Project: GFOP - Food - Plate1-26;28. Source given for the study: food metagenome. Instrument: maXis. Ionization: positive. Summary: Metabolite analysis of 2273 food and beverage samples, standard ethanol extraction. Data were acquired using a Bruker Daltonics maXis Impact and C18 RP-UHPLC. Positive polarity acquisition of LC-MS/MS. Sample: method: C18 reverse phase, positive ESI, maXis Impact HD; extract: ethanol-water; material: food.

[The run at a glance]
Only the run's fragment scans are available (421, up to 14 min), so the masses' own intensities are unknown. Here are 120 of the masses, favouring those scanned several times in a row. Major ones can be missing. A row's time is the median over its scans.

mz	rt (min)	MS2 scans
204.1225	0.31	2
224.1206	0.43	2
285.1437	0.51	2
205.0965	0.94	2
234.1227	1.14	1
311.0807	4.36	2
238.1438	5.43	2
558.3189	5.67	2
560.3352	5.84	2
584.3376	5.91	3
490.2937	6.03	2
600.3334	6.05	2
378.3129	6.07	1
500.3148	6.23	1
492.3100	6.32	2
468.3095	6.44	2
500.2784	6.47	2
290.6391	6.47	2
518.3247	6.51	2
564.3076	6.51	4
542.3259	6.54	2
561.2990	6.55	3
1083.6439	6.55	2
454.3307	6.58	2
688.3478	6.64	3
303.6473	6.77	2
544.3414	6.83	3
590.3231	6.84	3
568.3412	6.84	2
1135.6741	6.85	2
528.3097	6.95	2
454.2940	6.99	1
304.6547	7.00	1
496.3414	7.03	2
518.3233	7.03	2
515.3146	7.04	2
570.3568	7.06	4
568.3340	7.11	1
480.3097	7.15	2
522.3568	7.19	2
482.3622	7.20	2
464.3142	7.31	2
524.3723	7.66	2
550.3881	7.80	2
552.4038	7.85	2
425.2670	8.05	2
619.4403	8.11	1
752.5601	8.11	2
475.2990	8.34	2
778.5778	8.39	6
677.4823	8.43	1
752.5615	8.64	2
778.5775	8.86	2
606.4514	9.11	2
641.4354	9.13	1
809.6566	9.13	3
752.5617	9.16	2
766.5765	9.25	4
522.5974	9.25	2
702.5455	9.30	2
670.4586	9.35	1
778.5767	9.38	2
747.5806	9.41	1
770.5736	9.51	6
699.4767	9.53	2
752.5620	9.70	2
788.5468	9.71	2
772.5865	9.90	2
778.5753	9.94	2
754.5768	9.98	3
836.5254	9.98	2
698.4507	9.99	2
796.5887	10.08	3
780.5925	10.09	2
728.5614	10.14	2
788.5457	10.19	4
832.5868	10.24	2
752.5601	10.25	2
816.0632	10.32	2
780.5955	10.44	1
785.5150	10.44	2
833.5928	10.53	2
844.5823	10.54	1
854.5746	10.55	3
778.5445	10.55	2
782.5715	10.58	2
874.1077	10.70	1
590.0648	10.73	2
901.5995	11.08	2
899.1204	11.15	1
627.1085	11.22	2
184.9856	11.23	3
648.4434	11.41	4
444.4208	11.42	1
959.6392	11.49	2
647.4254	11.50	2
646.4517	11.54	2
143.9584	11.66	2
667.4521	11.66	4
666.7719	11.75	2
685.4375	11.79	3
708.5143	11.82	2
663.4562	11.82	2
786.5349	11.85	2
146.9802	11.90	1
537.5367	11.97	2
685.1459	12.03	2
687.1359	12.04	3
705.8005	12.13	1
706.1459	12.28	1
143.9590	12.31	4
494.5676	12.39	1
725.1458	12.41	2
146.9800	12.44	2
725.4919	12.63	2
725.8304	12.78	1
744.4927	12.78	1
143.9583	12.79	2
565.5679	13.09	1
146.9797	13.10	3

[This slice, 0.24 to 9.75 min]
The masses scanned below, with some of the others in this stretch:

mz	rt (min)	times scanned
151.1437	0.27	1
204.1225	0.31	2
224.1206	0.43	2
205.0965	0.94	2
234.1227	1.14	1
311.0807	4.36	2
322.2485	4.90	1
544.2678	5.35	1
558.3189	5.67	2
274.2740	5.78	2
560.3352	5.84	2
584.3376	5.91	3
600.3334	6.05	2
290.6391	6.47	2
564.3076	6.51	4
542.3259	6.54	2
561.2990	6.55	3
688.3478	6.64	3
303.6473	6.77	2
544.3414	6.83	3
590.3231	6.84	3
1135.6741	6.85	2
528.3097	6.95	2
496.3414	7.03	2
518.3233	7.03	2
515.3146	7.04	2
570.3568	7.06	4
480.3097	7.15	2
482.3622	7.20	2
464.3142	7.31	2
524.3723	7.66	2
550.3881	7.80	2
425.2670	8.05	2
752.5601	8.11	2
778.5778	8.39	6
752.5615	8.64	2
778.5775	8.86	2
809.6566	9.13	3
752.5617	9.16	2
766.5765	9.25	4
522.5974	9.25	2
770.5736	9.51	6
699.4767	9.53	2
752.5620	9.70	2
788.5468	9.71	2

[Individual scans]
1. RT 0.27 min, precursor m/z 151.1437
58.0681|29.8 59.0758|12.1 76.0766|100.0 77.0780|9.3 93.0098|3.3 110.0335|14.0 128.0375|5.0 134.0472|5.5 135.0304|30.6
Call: Tentative composition C6H19N2O2+. The call may need more than this one scan.
Peak formulas, by exact mass:
- 76.0766 C3H10NO+ (C3H9NO lost)

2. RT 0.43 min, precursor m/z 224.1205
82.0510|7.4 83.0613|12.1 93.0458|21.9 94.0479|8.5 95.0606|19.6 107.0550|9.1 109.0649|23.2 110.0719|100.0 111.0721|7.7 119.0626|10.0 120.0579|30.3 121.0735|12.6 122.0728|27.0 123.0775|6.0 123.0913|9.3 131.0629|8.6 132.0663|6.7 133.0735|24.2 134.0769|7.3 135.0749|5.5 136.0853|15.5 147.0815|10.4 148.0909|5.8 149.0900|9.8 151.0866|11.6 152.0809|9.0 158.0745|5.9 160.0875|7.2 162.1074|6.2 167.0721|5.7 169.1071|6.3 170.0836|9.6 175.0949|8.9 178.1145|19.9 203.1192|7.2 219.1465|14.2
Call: Mass differences fit CH2O2 to 178.1145. Low-mass fragments fit 123.0913 C7H11N2+, 95.0606 C5H7N2+.

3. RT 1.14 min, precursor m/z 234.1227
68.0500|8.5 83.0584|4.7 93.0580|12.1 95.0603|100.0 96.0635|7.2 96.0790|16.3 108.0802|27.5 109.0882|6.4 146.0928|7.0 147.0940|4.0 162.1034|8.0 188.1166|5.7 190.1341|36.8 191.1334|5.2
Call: Tentative composition C12H16N3O2+.
Peak formulas, by exact mass:
- 190.1341 C11H16N3+ (CO2 lost)
- 188.1166 C11H14N3+ (CH2O2 lost)
- 146.0928 C5H12N3O2+ (C7H4 lost)
- 108.0802 C7H10N+
- 95.0603 C5H7N2+
- 93.0580 C6H7N+•
- 68.0500 C4H6N+

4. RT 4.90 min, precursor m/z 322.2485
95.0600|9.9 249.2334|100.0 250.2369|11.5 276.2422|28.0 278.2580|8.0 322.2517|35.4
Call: Tentative composition C18H32N3O2+.
Peak formulas, by exact mass:
- 322.2517 C18H32N3O2+ (precursor)
- 278.2580 C17H32N3+ (CO2 lost)
- 276.2422 C17H30N3+ (CH2O2 lost)
- 249.2334 C16H29N2+ (C2H3NO2 lost)
- 95.0600 C5H7N2+

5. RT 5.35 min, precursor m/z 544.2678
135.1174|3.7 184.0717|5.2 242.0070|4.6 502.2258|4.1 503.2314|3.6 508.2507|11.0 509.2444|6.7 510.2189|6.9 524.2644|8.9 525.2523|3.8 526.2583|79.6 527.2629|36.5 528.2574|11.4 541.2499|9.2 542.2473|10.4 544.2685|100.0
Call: Ranked ion formulas (unconfirmed): C26H43NO9P+, score 0.65; C33H38NO6+, score 0.34. The first would be C26H42NO9P as [M+H]+. If C26H43NO9P+: assigned ions: 526.2583 C26H41NO8P+, 135.1174 C10H15+.

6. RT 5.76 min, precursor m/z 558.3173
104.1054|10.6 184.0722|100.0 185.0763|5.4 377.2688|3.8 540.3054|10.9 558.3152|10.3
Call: Ion C28H49NO8P+, likely [M+H]+ of C28H48NO8P; structure open. Likely class: Glycerophospholipids.
Peak formulas, by exact mass:
- 558.3152 C28H49NO8P+ (precursor)
- 540.3054 C28H47NO7P+ (H2O lost)

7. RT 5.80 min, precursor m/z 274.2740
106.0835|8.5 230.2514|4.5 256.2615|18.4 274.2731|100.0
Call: Ion C16H36NO2+, likely [M+H]+ of C16H35NO2; structure open.
Structure candidates, most likely first:
- 11% Palmitic acid, CCCCCCCCCCCCCCCC(=O)O as [M+NH4]+
- 7% Lauryldiethanolamine, CCCCCCCCCCCCN(CCO)CCO as [M+H]+
- 82% something else
Peak formulas, by exact mass:
- 274.2731 C16H36NO2+ (precursor)
- 256.2615 C16H34NO+ (H2O lost)

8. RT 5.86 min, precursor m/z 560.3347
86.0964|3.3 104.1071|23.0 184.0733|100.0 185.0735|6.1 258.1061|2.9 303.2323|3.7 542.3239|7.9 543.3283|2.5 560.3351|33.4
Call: Ion C28H51NO8P+, likely [M+H]+ of C28H50NO8P; structure open. Likely class: Glycerophospholipids.
Peak formulas, by exact mass:
- 560.3351 C28H51NO8P+ (precursor)
- 542.3239 C28H49NO7P+ (H2O lost)
- 104.1071 C5H14NO+

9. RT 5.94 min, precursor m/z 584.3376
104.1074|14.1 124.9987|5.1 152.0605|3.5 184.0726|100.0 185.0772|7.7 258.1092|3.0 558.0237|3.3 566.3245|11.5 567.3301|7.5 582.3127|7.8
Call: Ion C30H51NO8P+, likely [M+H]+ of C30H50NO8P; structure open. Likely class: Glycerophospholipids.
Peak formulas, by exact mass:
- 566.3245 C30H49NO7P+ (H2O lost)
- 124.9987 C2H6O4P+
- 104.1074 C5H14NO+

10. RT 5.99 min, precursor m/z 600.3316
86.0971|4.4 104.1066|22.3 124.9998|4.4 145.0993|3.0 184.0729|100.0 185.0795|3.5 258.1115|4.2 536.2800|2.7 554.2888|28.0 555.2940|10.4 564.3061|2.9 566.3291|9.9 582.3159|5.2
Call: Likely the lipid PC 22:5;O (C30H50NO9P, [M+H]+).
Peak formulas, by exact mass:
- 582.3159 C30H49NO8P+ (H2O lost)
- 554.2888 C28H45NO8P+ (C2H6O lost)
- 124.9998 C2H6O4P+
- 104.1066 C5H14NO+
- 86.0971 C5H12N+

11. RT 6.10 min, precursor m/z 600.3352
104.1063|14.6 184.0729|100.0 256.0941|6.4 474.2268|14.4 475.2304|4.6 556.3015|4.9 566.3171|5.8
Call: Tentatively the lipid PC 22:5;O (C30H50NO9P, [M+H]+). A better scan would help confirm this.
Peak formulas, by exact mass:
- 556.3015 C28H47NO8P+ (C2H4O lost)
- 474.2268 C22H37NO8P+
- 256.0941 C8H19NO6P+
- 104.1063 C5H14NO+

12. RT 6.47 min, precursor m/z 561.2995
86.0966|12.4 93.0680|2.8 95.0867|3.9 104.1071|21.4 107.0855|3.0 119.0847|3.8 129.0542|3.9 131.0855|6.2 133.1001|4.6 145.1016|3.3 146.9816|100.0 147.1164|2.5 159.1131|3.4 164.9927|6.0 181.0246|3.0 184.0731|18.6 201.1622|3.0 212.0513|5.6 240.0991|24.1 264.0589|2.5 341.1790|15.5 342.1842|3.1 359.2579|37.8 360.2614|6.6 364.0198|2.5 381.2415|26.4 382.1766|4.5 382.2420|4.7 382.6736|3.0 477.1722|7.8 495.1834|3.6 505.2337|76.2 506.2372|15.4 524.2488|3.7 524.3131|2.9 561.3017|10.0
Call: Mass differences fit C4H8 to 505.2337. Low-mass fragments fit 131.0855 C10H11+, 104.1071 C5H14NO+, 86.0966 C5H12N+.

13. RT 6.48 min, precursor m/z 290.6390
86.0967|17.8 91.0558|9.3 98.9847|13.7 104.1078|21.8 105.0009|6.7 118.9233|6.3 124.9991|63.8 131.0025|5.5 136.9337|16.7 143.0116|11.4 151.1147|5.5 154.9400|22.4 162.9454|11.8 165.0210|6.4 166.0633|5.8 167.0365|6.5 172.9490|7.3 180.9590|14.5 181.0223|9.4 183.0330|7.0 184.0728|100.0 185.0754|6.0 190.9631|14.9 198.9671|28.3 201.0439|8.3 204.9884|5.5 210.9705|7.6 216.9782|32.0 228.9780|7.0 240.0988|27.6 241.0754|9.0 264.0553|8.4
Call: Low-mass fragments fit 86.0967 C5H12N+.

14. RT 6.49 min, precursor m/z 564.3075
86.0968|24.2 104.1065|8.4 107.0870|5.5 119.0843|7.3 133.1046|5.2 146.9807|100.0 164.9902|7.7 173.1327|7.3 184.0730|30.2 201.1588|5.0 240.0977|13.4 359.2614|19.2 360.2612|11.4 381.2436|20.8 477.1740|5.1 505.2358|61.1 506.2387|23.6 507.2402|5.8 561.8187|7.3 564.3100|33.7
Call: Tentatively the lipid LPC 20:5 (C28H48NO7P, [M+Na]+).
Peak formulas, by exact mass:
- 564.3100 C28H48NNaO7P+ (precursor)
- 381.2436 C25H33O3+
- 360.2612 C17H40NNaO3P+
- 359.2614 C26H33N+•
- 173.1327 C13H17+
- 146.9807 C2H5NaO4P+
- 119.0843 C9H11+
- 104.1065 C5H14NO+
- 86.0968 C5H12N+

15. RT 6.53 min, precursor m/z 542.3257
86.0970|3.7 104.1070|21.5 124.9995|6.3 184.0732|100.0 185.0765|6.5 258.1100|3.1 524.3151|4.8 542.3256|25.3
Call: Comes out with scan 14, and the two masses fit one molecule, C28H48NO7P, as [M+Na]+ there and [M+H]+ here. Lipid: LPC 20:5 (C28H48NO7P, [M+H]+).
Peak formulas, by exact mass:
- 542.3256 C28H49NO7P+ (precursor)
- 524.3151 C28H47NO6P+ (H2O lost)
- 124.9995 C2H6O4P+
- 104.1070 C5H14NO+

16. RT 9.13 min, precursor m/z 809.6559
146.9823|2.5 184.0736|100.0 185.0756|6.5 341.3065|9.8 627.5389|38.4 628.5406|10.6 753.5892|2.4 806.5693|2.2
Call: Ion C47H90N2O6P+, likely [M+H]+ of C47H89N2O6P; structure open.

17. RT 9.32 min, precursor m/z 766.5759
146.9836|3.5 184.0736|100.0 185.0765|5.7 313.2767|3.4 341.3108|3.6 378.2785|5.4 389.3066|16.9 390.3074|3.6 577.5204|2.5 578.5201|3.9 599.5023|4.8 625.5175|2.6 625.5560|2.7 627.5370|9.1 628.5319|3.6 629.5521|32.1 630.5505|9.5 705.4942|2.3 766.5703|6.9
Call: The ion is C44H81NO7P+. Likely class: Glycerophospholipids. A better scan would help confirm this.
Peak formulas, by exact mass:
- 766.5703 C44H81NO7P+ (precursor)
- 629.5521 C41H73O4+
- 627.5370 C41H71O4+
- 599.5023 C39H67O4+

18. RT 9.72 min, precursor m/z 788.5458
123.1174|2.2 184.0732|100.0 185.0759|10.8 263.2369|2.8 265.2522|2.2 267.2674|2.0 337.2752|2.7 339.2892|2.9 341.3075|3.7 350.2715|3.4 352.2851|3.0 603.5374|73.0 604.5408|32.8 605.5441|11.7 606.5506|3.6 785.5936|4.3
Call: phosphatidylserine; PS 36:2; C42H78NO10P; [M+H]+. Only the total of carbons and double bonds is known.
Peak formulas, by exact mass:
- 603.5374 C39H71O4+

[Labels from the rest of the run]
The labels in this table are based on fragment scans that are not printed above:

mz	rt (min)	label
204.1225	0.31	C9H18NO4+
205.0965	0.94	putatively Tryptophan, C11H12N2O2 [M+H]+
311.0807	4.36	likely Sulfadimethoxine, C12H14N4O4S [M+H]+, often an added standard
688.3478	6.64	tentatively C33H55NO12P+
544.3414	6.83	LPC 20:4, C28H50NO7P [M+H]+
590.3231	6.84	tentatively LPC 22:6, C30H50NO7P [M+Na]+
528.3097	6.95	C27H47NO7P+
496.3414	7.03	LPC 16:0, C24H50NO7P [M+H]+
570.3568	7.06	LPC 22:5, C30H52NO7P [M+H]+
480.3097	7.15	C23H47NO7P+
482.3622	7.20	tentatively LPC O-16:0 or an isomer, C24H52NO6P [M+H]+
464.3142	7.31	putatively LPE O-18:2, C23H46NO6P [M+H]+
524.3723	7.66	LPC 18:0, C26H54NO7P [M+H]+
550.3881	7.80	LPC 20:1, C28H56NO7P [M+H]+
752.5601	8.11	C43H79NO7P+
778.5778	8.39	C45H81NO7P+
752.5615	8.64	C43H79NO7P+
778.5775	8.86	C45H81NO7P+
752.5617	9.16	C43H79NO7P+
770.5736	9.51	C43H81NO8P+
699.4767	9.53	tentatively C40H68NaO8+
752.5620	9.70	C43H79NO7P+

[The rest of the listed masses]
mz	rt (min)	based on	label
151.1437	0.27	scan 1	tentatively C6H19N2O2+
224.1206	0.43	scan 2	unlabelled
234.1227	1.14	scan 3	tentatively C12H16N3O2+
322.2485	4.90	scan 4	tentatively C18H32N3O2+
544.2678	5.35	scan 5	unlabelled
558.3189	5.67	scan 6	probably C28H48NO8P [M+H]+
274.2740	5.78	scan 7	probably C16H35NO2 [M+H]+
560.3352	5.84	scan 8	probably C28H50NO8P [M+H]+
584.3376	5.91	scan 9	probably C30H50NO8P [M+H]+
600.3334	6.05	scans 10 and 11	likely PC 22:5;O, C30H50NO9P [M+H]+
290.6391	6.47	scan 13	unlabelled
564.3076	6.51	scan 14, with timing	probably [M+Na]+ of the molecule that gives 542.3259 (LPC 20:5)
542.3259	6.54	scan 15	LPC 20:5, C28H48NO7P [M+H]+
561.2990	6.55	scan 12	unlabelled
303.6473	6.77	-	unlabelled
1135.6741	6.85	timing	probably [2M+H]+ of the molecule that gives 590.3231 (tentatively LPC 22:6)
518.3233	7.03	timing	probably [M+Na]+ of the molecule that gives 496.3414 (LPC 16:0)
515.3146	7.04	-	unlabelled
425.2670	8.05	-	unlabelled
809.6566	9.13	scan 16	probably C47H89N2O6P [M+H]+
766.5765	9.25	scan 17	probably C44H81NO7P+
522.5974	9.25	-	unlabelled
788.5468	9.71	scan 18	PS 36:2, C42H78NO10P [M+H]+

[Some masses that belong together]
- At 6.54 min, 2 masses probably come from one molecule, LPC 20:5 (C28H48NO7P): 542.3259 [M+H]+ and 564.3076 [M+Na]+.
- At 6.84 min, 2 masses probably come from one molecule, tentatively LPC 22:6 (C30H50NO7P): 590.3231 [M+Na]+ and 1135.6741 [2M+H]+.
- At 7.03 min, 2 masses probably come from one molecule, LPC 16:0 (C24H50NO7P): 496.3414 [M+H]+ and 518.3233 [M+Na]+.